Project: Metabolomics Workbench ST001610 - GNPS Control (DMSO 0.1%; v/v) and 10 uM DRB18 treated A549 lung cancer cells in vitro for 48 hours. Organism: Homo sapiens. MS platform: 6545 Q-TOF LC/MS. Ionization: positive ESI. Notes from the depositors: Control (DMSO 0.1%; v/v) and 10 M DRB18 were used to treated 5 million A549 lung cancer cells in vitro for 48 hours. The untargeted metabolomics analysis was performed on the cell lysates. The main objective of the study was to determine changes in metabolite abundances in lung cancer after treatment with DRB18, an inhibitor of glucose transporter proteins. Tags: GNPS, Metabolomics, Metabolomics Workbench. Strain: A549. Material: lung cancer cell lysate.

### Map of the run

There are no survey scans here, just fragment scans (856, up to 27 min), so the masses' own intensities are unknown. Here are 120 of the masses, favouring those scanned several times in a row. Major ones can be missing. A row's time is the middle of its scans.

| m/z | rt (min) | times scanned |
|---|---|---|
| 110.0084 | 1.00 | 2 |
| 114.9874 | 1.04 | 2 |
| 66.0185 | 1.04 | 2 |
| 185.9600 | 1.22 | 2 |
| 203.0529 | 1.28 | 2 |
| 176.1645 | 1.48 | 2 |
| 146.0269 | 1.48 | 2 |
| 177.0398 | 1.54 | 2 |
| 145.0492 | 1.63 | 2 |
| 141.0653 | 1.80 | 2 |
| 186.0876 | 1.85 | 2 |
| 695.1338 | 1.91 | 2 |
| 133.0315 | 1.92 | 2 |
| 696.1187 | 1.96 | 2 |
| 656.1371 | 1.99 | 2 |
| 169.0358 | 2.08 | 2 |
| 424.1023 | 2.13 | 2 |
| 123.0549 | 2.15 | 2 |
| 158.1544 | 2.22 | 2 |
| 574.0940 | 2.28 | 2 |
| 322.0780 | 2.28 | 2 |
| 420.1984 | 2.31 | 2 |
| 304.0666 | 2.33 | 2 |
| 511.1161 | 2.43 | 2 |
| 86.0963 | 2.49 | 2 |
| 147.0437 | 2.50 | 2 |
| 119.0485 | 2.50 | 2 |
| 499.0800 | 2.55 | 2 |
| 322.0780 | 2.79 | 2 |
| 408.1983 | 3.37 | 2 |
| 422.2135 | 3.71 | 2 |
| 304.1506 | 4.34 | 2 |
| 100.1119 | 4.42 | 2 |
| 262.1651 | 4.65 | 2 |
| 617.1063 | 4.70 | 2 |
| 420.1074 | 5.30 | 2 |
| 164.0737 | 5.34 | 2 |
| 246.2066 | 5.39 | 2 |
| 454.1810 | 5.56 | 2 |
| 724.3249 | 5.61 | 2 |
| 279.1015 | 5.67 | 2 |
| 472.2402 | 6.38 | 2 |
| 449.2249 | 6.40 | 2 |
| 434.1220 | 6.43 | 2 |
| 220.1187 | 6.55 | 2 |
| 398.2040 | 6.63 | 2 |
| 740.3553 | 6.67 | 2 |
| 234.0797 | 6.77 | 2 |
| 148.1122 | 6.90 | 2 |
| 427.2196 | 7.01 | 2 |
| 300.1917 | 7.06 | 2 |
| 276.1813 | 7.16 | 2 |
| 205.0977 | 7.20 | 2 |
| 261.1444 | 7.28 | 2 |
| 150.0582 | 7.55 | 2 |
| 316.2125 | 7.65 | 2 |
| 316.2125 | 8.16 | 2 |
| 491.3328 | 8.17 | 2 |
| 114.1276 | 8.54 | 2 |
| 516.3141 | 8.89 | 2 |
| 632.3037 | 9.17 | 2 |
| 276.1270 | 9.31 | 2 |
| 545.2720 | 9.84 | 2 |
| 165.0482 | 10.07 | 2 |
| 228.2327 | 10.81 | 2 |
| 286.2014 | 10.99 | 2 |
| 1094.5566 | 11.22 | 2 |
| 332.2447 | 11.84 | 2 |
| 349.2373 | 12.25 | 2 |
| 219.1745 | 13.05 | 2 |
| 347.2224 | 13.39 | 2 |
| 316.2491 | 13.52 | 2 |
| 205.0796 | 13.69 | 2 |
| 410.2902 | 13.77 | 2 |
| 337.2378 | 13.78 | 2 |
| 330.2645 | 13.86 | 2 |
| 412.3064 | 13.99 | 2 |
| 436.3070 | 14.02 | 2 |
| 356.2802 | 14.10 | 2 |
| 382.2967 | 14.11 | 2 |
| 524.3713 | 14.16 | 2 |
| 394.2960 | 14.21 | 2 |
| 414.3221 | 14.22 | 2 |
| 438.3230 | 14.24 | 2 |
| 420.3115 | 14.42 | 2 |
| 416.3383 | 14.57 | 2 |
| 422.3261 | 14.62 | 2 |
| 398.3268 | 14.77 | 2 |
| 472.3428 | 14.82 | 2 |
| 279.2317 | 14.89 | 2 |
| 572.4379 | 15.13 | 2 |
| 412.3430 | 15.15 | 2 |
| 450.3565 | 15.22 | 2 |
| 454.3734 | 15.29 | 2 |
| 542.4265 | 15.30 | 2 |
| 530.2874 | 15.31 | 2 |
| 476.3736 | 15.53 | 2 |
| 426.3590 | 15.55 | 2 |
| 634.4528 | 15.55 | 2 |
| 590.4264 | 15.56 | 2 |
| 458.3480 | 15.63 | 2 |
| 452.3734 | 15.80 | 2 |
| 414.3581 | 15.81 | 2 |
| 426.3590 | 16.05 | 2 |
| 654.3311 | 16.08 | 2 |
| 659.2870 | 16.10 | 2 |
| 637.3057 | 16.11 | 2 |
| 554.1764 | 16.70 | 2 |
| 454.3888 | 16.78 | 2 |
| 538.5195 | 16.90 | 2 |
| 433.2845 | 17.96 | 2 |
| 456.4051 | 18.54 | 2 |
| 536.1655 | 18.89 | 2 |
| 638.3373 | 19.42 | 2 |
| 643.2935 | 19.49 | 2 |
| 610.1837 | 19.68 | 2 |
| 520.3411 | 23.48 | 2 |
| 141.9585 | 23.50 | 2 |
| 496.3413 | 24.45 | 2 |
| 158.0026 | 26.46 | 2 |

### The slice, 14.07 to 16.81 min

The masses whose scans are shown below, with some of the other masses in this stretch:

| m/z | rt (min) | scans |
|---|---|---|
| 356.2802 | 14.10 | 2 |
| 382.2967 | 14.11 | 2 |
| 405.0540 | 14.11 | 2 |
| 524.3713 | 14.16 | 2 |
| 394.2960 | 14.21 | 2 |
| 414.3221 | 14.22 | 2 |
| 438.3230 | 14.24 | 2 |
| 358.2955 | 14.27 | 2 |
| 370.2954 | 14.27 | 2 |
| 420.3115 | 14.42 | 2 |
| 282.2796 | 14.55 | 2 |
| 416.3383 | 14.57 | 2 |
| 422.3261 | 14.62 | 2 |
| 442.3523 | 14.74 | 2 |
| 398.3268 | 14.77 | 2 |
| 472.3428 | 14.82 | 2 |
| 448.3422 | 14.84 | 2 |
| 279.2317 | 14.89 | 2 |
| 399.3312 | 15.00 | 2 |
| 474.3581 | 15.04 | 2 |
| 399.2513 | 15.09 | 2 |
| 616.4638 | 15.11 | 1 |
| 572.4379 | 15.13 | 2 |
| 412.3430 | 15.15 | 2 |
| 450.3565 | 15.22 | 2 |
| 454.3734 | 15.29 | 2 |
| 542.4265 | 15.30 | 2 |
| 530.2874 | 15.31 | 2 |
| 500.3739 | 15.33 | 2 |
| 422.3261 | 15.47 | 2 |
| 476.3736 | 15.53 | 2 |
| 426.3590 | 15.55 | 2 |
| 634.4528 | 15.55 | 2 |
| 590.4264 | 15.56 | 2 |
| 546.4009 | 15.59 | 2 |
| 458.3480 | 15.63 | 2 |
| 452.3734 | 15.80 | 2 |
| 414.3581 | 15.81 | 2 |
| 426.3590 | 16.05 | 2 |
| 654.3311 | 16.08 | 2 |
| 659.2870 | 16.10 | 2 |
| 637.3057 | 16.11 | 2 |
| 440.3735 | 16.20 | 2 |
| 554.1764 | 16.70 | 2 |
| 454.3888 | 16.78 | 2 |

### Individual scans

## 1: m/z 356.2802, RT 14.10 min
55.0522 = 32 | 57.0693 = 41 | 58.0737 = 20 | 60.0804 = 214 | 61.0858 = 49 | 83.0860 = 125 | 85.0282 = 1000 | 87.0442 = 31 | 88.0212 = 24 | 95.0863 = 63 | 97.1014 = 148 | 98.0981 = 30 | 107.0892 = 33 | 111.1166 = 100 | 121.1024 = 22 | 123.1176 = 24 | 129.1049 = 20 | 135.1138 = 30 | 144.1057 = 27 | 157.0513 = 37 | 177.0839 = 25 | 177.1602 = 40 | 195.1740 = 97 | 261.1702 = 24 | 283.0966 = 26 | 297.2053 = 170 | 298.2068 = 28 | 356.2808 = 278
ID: CAR 13:1, C20H37NO4, [M+H]+; acylcarnitine by its class-specific fragments.
Assigned peaks: m/z 356.2808 C20H38NO4+ (precursor) | m/z 297.2053 C17H29O4+ (C3H9N lost) | m/z 195.1740 C13H23O+ (C7H15NO3 lost) | m/z 111.1166 C8H15+ | m/z 97.1014 C7H13+ | m/z 95.0863 C7H11+ | m/z 85.0282 C4H5O2+ | m/z 83.0860 C6H11+ | m/z 60.0804 C3H10N+ | m/z 57.0693 C4H9+

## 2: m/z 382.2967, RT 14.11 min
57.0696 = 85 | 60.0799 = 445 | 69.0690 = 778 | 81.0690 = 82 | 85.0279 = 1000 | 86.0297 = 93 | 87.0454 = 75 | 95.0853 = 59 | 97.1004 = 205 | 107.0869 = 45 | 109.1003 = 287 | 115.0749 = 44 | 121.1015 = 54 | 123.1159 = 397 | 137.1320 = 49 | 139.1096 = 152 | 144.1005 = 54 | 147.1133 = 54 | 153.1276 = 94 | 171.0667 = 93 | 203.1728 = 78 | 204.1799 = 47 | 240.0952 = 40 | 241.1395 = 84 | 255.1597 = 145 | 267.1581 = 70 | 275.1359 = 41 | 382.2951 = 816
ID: Composition C22H40NO4+; not identified further.
Assigned peaks: m/z 382.2951 C22H40NO4+ (precursor) | m/z 267.1581 C15H23O4+ (C7H17N lost) | m/z 255.1597 C14H23O4+ (C8H17N lost) | m/z 153.1276 C10H17O+ | m/z 137.1320 C10H17+ | m/z 123.1159 C9H15+ | m/z 121.1015 C9H13+ | m/z 115.0749 C6H11O2+ | m/z 109.1003 C8H13+ | m/z 97.1004 C7H13+ | m/z 95.0853 C7H11+ | m/z 85.0279 C4H5O2+ | m/z 81.0690 C6H9+ | m/z 69.0690 C5H9+ | m/z 60.0799 C3H10N+ | m/z 57.0696 C4H9+

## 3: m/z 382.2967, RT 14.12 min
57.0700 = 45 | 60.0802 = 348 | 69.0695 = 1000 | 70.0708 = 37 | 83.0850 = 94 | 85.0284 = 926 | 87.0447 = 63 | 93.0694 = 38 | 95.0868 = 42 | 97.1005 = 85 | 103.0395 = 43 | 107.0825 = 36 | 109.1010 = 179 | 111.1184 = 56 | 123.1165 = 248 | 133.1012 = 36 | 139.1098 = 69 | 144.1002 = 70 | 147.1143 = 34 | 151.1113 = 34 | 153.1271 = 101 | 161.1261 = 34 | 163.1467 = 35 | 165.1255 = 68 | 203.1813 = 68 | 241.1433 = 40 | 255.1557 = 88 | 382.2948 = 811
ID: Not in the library, but it fragments like CAR 18:2 offset by -42.0470 = -C3H6. 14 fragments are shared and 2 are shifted. Ion C22H40NO4+, neutral C22H39NO4. The formula is firmer than the structure.
Assigned peaks: m/z 382.2948 C22H40NO4+ (precursor) | m/z 123.1165 C9H15+ | m/z 109.1010 C8H13+ | m/z 97.1005 C7H13+ | m/z 85.0284 C4H5O2+ | m/z 83.0850 C6H11+ | m/z 69.0695 C5H9+ | m/z 60.0802 C3H10N+ | m/z 57.0700 C4H9+

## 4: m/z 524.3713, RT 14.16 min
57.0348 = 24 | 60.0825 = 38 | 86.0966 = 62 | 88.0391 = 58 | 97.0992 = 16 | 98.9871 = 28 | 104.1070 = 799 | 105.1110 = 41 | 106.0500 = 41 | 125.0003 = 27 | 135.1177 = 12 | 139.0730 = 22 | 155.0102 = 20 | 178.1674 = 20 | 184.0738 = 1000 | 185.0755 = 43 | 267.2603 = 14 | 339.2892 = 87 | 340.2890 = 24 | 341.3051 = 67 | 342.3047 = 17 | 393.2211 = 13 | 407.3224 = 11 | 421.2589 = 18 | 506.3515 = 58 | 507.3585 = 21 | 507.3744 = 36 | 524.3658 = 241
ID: Fragments are those of a lysophosphatidylcholine. Mass fits LPC 18:0, C26H54NO7P, as [M+H]+.
Assigned peaks: m/z 524.3658 C26H55NO7P+ (precursor) | m/z 341.3051 C21H41O3+ (C5H14NO4P lost) | m/z 339.2892 C21H39O3+ | m/z 184.0738 C5H15NO4P+ | m/z 106.0500 C3H8NO3+ | m/z 104.1070 C5H14NO+ | m/z 88.0391 C3H6NO2+ | m/z 86.0966 C5H12N+

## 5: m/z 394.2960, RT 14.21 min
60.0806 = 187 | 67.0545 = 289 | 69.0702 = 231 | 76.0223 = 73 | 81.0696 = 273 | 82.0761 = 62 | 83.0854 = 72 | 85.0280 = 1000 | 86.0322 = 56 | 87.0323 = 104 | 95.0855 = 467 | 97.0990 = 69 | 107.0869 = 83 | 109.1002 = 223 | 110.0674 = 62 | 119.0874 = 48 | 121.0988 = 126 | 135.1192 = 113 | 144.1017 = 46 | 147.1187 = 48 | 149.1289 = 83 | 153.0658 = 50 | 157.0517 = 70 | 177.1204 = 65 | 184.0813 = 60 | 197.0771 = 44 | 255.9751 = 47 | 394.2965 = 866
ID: Composition C23H40NO4+; not identified further.
Assigned peaks: m/z 394.2965 C23H40NO4+ (precursor) | m/z 144.1017 C7H14NO2+ | m/z 109.1002 C8H13+ | m/z 95.0855 C7H11+ | m/z 85.0280 C4H5O2+ | m/z 83.0854 C6H11+ | m/z 81.0696 C6H9+ | m/z 69.0702 C5H9+ | m/z 67.0545 C5H7+ | m/z 60.0806 C3H10N+

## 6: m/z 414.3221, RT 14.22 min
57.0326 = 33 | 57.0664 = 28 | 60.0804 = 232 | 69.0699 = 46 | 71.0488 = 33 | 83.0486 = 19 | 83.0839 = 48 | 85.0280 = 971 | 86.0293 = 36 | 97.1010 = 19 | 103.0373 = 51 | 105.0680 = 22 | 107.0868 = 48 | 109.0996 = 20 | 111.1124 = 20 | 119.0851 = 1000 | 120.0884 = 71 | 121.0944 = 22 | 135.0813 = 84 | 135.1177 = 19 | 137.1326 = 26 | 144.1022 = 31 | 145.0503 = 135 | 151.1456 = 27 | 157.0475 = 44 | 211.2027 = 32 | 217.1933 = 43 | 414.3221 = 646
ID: Lipid: CAR 16:1;O (C23H43NO5, [M+H]+). Only the carbons, unsaturation and extra oxygens of the chain are known.
Assigned peaks: m/z 414.3221 C23H44NO5+ (precursor) | m/z 217.1933 C16H25+ | m/z 145.0503 C6H9O4+ | m/z 119.0851 C9H11+ | m/z 85.0280 C4H5O2+ | m/z 69.0699 C5H9+ | m/z 60.0804 C3H10N+

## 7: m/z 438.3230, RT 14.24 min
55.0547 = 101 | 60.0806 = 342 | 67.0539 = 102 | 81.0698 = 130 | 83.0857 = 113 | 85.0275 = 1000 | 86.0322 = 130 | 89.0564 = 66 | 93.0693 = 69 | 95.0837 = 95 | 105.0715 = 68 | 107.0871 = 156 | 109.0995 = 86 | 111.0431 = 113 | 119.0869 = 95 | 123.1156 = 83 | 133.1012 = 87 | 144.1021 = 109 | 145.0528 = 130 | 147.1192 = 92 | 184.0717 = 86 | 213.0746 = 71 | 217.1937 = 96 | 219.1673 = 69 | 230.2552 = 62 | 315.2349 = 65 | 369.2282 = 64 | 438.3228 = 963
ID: Fragments are those of a acylcarnitine. Mass fits CAR 18:3;O, C25H43NO5, as [M+H]+. The places of the oxygens and of any double bond are not determined.
Assigned peaks: m/z 438.3228 C25H44NO5+ (precursor) | m/z 217.1937 C16H25+ | m/z 213.0746 C10H13O5+ | m/z 145.0528 C9H7NO+• | m/z 144.1021 C7H14NO2+ | m/z 133.1012 C10H13+ | m/z 123.1156 C9H15+ | m/z 111.0431 C6H7O2+ | m/z 93.0693 C7H9+ | m/z 85.0275 C4H5O2+ | m/z 83.0857 C6H11+ | m/z 81.0698 C6H9+ | m/z 67.0539 C5H7+ | m/z 60.0806 C3H10N+ | m/z 55.0547 C4H7+

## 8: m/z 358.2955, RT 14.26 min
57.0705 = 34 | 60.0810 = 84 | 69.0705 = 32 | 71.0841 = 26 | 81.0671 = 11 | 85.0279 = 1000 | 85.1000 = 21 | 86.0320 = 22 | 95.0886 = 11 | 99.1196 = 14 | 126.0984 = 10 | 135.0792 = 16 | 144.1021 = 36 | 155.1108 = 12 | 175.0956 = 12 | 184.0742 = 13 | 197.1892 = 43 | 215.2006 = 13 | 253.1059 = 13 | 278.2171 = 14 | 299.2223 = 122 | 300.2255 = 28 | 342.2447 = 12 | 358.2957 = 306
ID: Level 3: CAR 13:0 | C20H39NO4 | [M+H]+.
Assigned peaks: m/z 358.2957 C20H40NO4+ (precursor) | m/z 299.2223 C17H31O4+ (C3H9N lost) | m/z 197.1892 C13H25O+ (C7H15NO3 lost) | m/z 85.0279 C4H5O2+ | m/z 60.0810 C3H10N+

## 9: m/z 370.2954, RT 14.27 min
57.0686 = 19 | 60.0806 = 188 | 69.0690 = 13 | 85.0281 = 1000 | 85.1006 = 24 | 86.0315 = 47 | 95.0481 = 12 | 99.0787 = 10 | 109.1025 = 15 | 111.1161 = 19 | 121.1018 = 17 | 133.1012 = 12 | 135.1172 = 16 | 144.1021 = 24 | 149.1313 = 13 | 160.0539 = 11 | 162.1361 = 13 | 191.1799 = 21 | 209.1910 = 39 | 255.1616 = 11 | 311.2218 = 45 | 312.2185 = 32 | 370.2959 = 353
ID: Level 3: CAR 14:1 | C21H39NO4 | [M+H]+.
Assigned peaks: m/z 370.2959 C21H40NO4+ (precursor) | m/z 311.2218 C18H31O4+ (C3H9N lost) | m/z 85.0281 C4H5O2+ | m/z 60.0806 C3H10N+

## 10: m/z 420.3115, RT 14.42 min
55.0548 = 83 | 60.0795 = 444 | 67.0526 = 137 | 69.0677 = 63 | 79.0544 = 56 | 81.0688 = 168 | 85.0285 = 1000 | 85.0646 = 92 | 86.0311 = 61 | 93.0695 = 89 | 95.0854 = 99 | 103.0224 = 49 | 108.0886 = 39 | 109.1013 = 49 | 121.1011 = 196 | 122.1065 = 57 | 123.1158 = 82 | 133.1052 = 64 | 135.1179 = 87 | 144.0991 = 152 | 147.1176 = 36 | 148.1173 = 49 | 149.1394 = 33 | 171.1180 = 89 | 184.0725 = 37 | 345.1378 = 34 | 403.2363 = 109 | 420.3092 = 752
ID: Composition C25H42NO4+; not identified further. Class: Fatty Acyls.
Assigned peaks: m/z 420.3092 C25H42NO4+ (precursor) | m/z 123.1158 C9H15+ | m/z 121.1011 C9H13+ | m/z 109.1013 C8H13+ | m/z 95.0854 C7H11+ | m/z 93.0695 C7H9+ | m/z 85.0646 C5H9O+ | m/z 85.0285 C4H5O2+ | m/z 81.0688 C6H9+ | m/z 79.0544 C6H7+ | m/z 55.0548 C4H7+

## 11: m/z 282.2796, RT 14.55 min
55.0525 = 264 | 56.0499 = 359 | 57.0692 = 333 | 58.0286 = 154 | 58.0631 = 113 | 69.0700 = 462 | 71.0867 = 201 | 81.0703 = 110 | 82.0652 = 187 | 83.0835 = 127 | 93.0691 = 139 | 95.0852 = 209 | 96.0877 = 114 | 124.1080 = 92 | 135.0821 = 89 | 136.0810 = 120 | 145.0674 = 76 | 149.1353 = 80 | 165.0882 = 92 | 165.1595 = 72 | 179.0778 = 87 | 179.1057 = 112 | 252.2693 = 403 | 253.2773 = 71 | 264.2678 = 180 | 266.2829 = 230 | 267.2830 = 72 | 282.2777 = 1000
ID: Composition C18H36NO+; not identified further.
Assigned peaks: m/z 282.2777 C18H36NO+ (precursor) | m/z 264.2678 C18H34N+ (H2O lost) | m/z 252.2693 C17H34N+ (CH2O lost) | m/z 95.0852 C7H11+ (C11H25NO lost) | m/z 93.0691 C7H9+ | m/z 82.0652 C5H8N+ | m/z 81.0703 C6H9+ | m/z 69.0700 C5H9+ | m/z 58.0286 C2H4NO+ | m/z 57.0692 C4H9+ | m/z 56.0499 C3H6N+

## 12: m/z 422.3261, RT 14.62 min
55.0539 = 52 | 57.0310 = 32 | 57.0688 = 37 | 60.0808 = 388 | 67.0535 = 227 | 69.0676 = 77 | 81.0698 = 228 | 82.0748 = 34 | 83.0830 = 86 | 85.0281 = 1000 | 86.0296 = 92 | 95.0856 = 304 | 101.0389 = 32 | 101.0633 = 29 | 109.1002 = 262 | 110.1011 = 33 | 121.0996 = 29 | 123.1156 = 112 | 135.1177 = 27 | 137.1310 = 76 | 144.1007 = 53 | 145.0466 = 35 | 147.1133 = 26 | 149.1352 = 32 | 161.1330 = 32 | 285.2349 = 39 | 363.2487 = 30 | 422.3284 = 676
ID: Composition C25H44NO4+; not identified further. Class: Fatty Acyls.
Assigned peaks: m/z 422.3284 C25H44NO4+ (precursor) | m/z 144.1007 C7H14NO2+ | m/z 123.1156 C9H15+ | m/z 109.1002 C8H13+ | m/z 95.0856 C7H11+ | m/z 85.0281 C4H5O2+ | m/z 81.0698 C6H9+ | m/z 67.0535 C5H7+ | m/z 60.0808 C3H10N+ | m/z 55.0539 C4H7+

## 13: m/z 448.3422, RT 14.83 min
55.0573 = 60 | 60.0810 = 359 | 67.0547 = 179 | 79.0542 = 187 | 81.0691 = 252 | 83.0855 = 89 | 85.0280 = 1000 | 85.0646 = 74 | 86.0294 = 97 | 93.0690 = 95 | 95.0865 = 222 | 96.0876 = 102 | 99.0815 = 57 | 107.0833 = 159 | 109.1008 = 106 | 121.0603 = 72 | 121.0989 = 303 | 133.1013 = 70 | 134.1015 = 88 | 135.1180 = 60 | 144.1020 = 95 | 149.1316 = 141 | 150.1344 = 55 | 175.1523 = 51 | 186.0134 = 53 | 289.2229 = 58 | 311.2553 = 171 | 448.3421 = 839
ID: Composition C27H46NO4+; not identified further. Class: Fatty Acyls.
Assigned peaks: m/z 448.3421 C27H46NO4+ (precursor) | m/z 149.1316 C11H17+ | m/z 144.1020 C7H14NO2+ | m/z 133.1013 C10H13+ | m/z 109.1008 C8H13+ | m/z 93.0690 C7H9+ | m/z 85.0646 C5H9O+ | m/z 85.0280 C4H5O2+ | m/z 83.0855 C6H11+ | m/z 81.0691 C6H9+ | m/z 79.0542 C6H7+ | m/z 67.0547 C5H7+ | m/z 60.0810 C3H10N+

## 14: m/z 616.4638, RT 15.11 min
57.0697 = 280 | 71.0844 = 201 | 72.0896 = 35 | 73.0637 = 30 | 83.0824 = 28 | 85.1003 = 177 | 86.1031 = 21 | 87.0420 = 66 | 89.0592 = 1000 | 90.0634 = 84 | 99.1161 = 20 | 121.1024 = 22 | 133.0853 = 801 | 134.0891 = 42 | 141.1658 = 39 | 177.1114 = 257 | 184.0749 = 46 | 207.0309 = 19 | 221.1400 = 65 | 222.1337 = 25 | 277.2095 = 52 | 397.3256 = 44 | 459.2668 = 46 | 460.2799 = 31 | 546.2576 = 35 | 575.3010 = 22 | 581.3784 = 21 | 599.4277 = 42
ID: Ion C30H66NO11+, likely [M+NH4]+ of C30H62O11; structure open. Class: Organooxygen compounds.
Possible structures for C30H62O11 [M+NH4]+ (probability): CCCCCCCCCCOCCOCCOCCOCCOCCOCCOCCOCCOCCOCCO 0.46 | something else 0.54
Assigned peaks: m/z 184.0749 C12H10NO+ | m/z 177.1114 C8H17O4+ | m/z 133.0853 C6H13O3+ | m/z 89.0592 C4H9O2+ | m/z 85.1003 C6H13+ | m/z 71.0844 C5H11+ | m/z 57.0697 C4H9+

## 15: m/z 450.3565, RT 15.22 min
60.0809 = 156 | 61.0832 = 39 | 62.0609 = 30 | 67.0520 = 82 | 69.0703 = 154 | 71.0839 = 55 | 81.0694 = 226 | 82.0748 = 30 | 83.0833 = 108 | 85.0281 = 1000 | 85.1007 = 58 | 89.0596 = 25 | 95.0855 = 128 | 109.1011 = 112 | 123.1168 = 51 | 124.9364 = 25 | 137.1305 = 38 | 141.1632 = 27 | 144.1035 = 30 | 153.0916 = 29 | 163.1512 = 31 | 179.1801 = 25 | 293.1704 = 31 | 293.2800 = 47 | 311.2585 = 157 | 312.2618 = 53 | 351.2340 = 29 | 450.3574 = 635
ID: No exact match. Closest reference: CAR 20:4 ([M+H]+ 448.3421), shifted by +2.0157 (+H2). 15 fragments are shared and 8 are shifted. Formula C27H47NO4, [M+H]+. Treat the relationship as a lead only.
Assigned peaks: m/z 450.3574 C27H48NO4+ (precursor) | m/z 179.1801 C13H23+ | m/z 123.1168 C9H15+ | m/z 109.1011 C8H13+ | m/z 95.0855 C7H11+ | m/z 85.1007 C6H13+ | m/z 85.0281 C4H5O2+ | m/z 81.0694 C6H9+ | m/z 69.0703 C5H9+ | m/z 60.0809 C3H10N+

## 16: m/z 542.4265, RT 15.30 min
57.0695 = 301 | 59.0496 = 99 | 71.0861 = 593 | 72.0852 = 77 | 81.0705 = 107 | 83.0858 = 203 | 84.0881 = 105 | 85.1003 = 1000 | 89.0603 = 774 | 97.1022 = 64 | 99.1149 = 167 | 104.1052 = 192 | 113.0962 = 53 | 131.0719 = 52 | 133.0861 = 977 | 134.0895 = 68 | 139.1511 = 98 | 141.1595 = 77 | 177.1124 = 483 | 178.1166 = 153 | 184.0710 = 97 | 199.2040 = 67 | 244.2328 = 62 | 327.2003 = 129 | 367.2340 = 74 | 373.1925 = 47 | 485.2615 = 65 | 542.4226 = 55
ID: Composition C27H60NO9+; not identified further. Class: Organooxygen compounds.
Assigned peaks: m/z 542.4226 C27H60NO9+ (precursor) | m/z 327.2003 C14H31O8+ | m/z 199.2040 C13H27O+ | m/z 177.1124 C8H17O4+ | m/z 133.0861 C6H13O3+ | m/z 113.0962 C7H13O+ | m/z 89.0603 C4H9O2+ | m/z 85.1003 C6H13+ | m/z 83.0858 C6H11+ | m/z 81.0705 C6H9+ | m/z 71.0861 C5H11+ | m/z 59.0496 C3H7O+ | m/z 57.0695 C4H9+

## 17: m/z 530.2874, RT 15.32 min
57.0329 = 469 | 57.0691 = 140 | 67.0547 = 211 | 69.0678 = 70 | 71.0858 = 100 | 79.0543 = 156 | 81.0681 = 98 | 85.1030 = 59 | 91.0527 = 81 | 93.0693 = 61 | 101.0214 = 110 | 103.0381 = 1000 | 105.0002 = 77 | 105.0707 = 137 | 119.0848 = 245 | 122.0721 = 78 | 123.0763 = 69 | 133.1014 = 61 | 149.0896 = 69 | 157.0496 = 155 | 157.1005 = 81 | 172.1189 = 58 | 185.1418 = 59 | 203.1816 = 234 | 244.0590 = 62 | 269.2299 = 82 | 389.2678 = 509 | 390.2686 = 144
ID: Composition C26H45NO8P+; not identified further. Class: Glycerophospholipids.
Assigned peaks: m/z 389.2678 C24H37O4+ (C2H8NO4P lost) | m/z 157.1005 C12H13+ | m/z 157.0496 C7H9O4+ | m/z 133.1014 C10H13+ | m/z 119.0848 C9H11+ | m/z 105.0707 C8H9+ | m/z 103.0381 C4H7O3+ | m/z 93.0693 C7H9+ | m/z 79.0543 C6H7+ | m/z 71.0858 C5H11+ | m/z 67.0547 C5H7+ | m/z 57.0691 C4H9+ | m/z 57.0329 C3H5O+

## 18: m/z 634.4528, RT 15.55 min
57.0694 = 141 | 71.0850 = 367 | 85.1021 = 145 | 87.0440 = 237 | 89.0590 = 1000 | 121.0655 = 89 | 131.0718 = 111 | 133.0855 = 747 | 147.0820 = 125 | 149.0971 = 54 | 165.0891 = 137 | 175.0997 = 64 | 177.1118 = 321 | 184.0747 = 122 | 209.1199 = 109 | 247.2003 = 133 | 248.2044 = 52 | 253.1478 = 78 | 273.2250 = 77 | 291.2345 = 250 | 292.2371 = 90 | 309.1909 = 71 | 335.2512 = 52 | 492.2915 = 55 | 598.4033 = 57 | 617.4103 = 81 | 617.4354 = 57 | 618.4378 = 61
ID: Level 3: C33H60O10 | [M+NH4]+ | Nonoxynol-9 or isomer | CCCCCCCCCc1ccc(OCCOCCOCCOCCOCCOCCOCCOCCOCCO)cc1. Compound class: Phenol ethers.
Assigned peaks: m/z 209.1199 C15H15N+• | m/z 177.1118 C8H17O4+ | m/z 133.0855 C6H13O3+ | m/z 131.0718 C9H9N+• | m/z 121.0655 C8H9O+ | m/z 89.0590 C4H9O2+ | m/z 87.0440 C4H7O2+ | m/z 71.0850 C5H11+ | m/z 57.0694 C4H9+

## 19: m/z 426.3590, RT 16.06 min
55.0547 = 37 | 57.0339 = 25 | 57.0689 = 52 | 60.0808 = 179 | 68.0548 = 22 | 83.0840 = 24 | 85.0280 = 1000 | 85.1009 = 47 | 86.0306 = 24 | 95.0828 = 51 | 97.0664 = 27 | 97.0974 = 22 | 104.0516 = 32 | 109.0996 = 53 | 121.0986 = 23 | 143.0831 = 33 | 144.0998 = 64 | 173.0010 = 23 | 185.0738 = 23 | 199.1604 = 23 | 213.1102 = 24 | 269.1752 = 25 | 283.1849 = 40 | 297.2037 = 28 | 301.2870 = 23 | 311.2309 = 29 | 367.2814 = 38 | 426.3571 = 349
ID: Fragments are those of a acylcarnitine. Mass fits CAR 18:1, C25H47NO4, as [M+H]+.
Assigned peaks: m/z 426.3571 C25H48NO4+ (precursor) | m/z 85.1009 C6H13+ | m/z 85.0280 C4H5O2+ | m/z 60.0808 C3H10N+ | m/z 57.0689 C4H9+

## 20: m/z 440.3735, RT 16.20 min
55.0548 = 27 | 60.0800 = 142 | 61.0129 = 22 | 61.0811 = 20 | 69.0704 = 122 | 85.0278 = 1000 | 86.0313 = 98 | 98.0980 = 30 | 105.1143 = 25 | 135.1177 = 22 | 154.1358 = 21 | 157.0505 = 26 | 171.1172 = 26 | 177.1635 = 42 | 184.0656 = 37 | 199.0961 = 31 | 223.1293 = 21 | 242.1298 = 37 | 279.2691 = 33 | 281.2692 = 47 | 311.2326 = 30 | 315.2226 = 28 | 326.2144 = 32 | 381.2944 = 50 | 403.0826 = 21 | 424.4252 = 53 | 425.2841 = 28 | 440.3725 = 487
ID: Composition C26H50NO4+; not identified further. Class: Fatty Acyls.
Assigned peaks: m/z 440.3725 C26H50NO4+ (precursor) | m/z 177.1635 C13H21+ | m/z 85.0278 C4H5O2+ | m/z 69.0704 C5H9+ | m/z 60.0800 C3H10N+

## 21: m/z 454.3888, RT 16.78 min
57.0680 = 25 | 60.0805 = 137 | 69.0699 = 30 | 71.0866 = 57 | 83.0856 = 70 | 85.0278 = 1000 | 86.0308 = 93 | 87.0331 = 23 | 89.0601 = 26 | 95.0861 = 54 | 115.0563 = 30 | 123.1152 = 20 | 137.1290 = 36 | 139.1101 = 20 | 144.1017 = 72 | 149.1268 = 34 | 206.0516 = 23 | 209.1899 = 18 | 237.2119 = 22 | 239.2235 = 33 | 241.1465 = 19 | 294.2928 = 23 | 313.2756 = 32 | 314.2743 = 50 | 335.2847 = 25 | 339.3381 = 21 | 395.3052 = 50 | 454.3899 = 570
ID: Composition C27H52NO4+; not identified further. Class: Fatty Acyls.
Assigned peaks: m/z 454.3899 C27H52NO4+ (precursor) | m/z 144.1017 C7H14NO2+ | m/z 95.0861 C7H11+ | m/z 85.0278 C4H5O2+ | m/z 83.0856 C6H11+ | m/z 60.0805 C3H10N+

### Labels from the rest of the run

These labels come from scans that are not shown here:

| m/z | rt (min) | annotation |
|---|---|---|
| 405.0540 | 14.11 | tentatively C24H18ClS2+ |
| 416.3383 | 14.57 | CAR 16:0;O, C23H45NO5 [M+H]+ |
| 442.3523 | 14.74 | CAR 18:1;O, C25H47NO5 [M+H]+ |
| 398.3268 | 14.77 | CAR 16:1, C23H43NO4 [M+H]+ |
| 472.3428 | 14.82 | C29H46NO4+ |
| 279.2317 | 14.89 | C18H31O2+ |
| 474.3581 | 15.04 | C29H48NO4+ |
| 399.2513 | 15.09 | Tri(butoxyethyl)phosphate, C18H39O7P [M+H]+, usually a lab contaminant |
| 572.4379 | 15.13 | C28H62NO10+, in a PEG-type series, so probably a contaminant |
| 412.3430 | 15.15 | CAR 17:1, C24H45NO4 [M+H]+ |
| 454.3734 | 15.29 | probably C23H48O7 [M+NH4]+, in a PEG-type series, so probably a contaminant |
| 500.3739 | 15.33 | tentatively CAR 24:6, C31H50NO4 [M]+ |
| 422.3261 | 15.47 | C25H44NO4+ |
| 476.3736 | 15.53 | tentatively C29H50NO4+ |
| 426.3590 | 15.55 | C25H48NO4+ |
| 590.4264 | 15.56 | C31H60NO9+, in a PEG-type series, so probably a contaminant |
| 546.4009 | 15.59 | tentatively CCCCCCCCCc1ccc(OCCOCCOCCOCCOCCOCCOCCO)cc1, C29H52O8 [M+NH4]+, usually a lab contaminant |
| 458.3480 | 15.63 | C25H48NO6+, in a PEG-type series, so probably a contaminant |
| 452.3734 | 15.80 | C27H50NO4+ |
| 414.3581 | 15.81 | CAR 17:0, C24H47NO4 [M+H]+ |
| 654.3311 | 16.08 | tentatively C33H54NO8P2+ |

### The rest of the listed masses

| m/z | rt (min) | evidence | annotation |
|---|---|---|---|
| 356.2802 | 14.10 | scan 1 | CAR 13:1, C20H37NO4 [M+H]+ |
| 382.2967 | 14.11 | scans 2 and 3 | C22H40NO4+ |
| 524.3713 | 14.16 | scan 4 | LPC 18:0, C26H54NO7P [M+H]+ |
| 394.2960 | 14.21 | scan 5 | C23H40NO4+ |
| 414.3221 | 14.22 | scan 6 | CAR 16:1;O, C23H43NO5 [M+H]+ |
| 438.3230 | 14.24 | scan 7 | CAR 18:3;O, C25H43NO5 [M+H]+ |
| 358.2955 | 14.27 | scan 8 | CAR 13:0, C20H39NO4 [M+H]+ |
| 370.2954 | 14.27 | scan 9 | CAR 14:1, C21H39NO4 [M+H]+ |
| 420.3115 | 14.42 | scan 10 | C25H42NO4+ |
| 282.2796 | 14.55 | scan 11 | C18H36NO+ |
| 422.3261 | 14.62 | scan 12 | C25H44NO4+ |
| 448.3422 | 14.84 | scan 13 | C27H46NO4+ |
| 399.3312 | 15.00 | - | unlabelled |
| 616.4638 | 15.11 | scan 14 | probably C30H62O11 [M+NH4]+, in a PEG-type series, so probably a contaminant |
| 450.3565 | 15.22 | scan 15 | probably C27H47NO4 [M+H]+ |
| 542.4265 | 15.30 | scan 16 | C27H60NO9+, in a PEG-type series, so probably a contaminant |
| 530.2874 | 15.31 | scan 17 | C26H45NO8P+ |
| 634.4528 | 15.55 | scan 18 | tentatively Nonoxynol-9 or an isomer, C33H60O10 [M+NH4]+, usually a lab contaminant |
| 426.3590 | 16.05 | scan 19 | CAR 18:1, C25H47NO4 [M+H]+ |
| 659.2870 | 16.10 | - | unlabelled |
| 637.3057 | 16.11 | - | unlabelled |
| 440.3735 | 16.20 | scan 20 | C26H50NO4+ |
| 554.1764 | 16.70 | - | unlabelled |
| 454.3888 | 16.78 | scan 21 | C27H52NO4+ |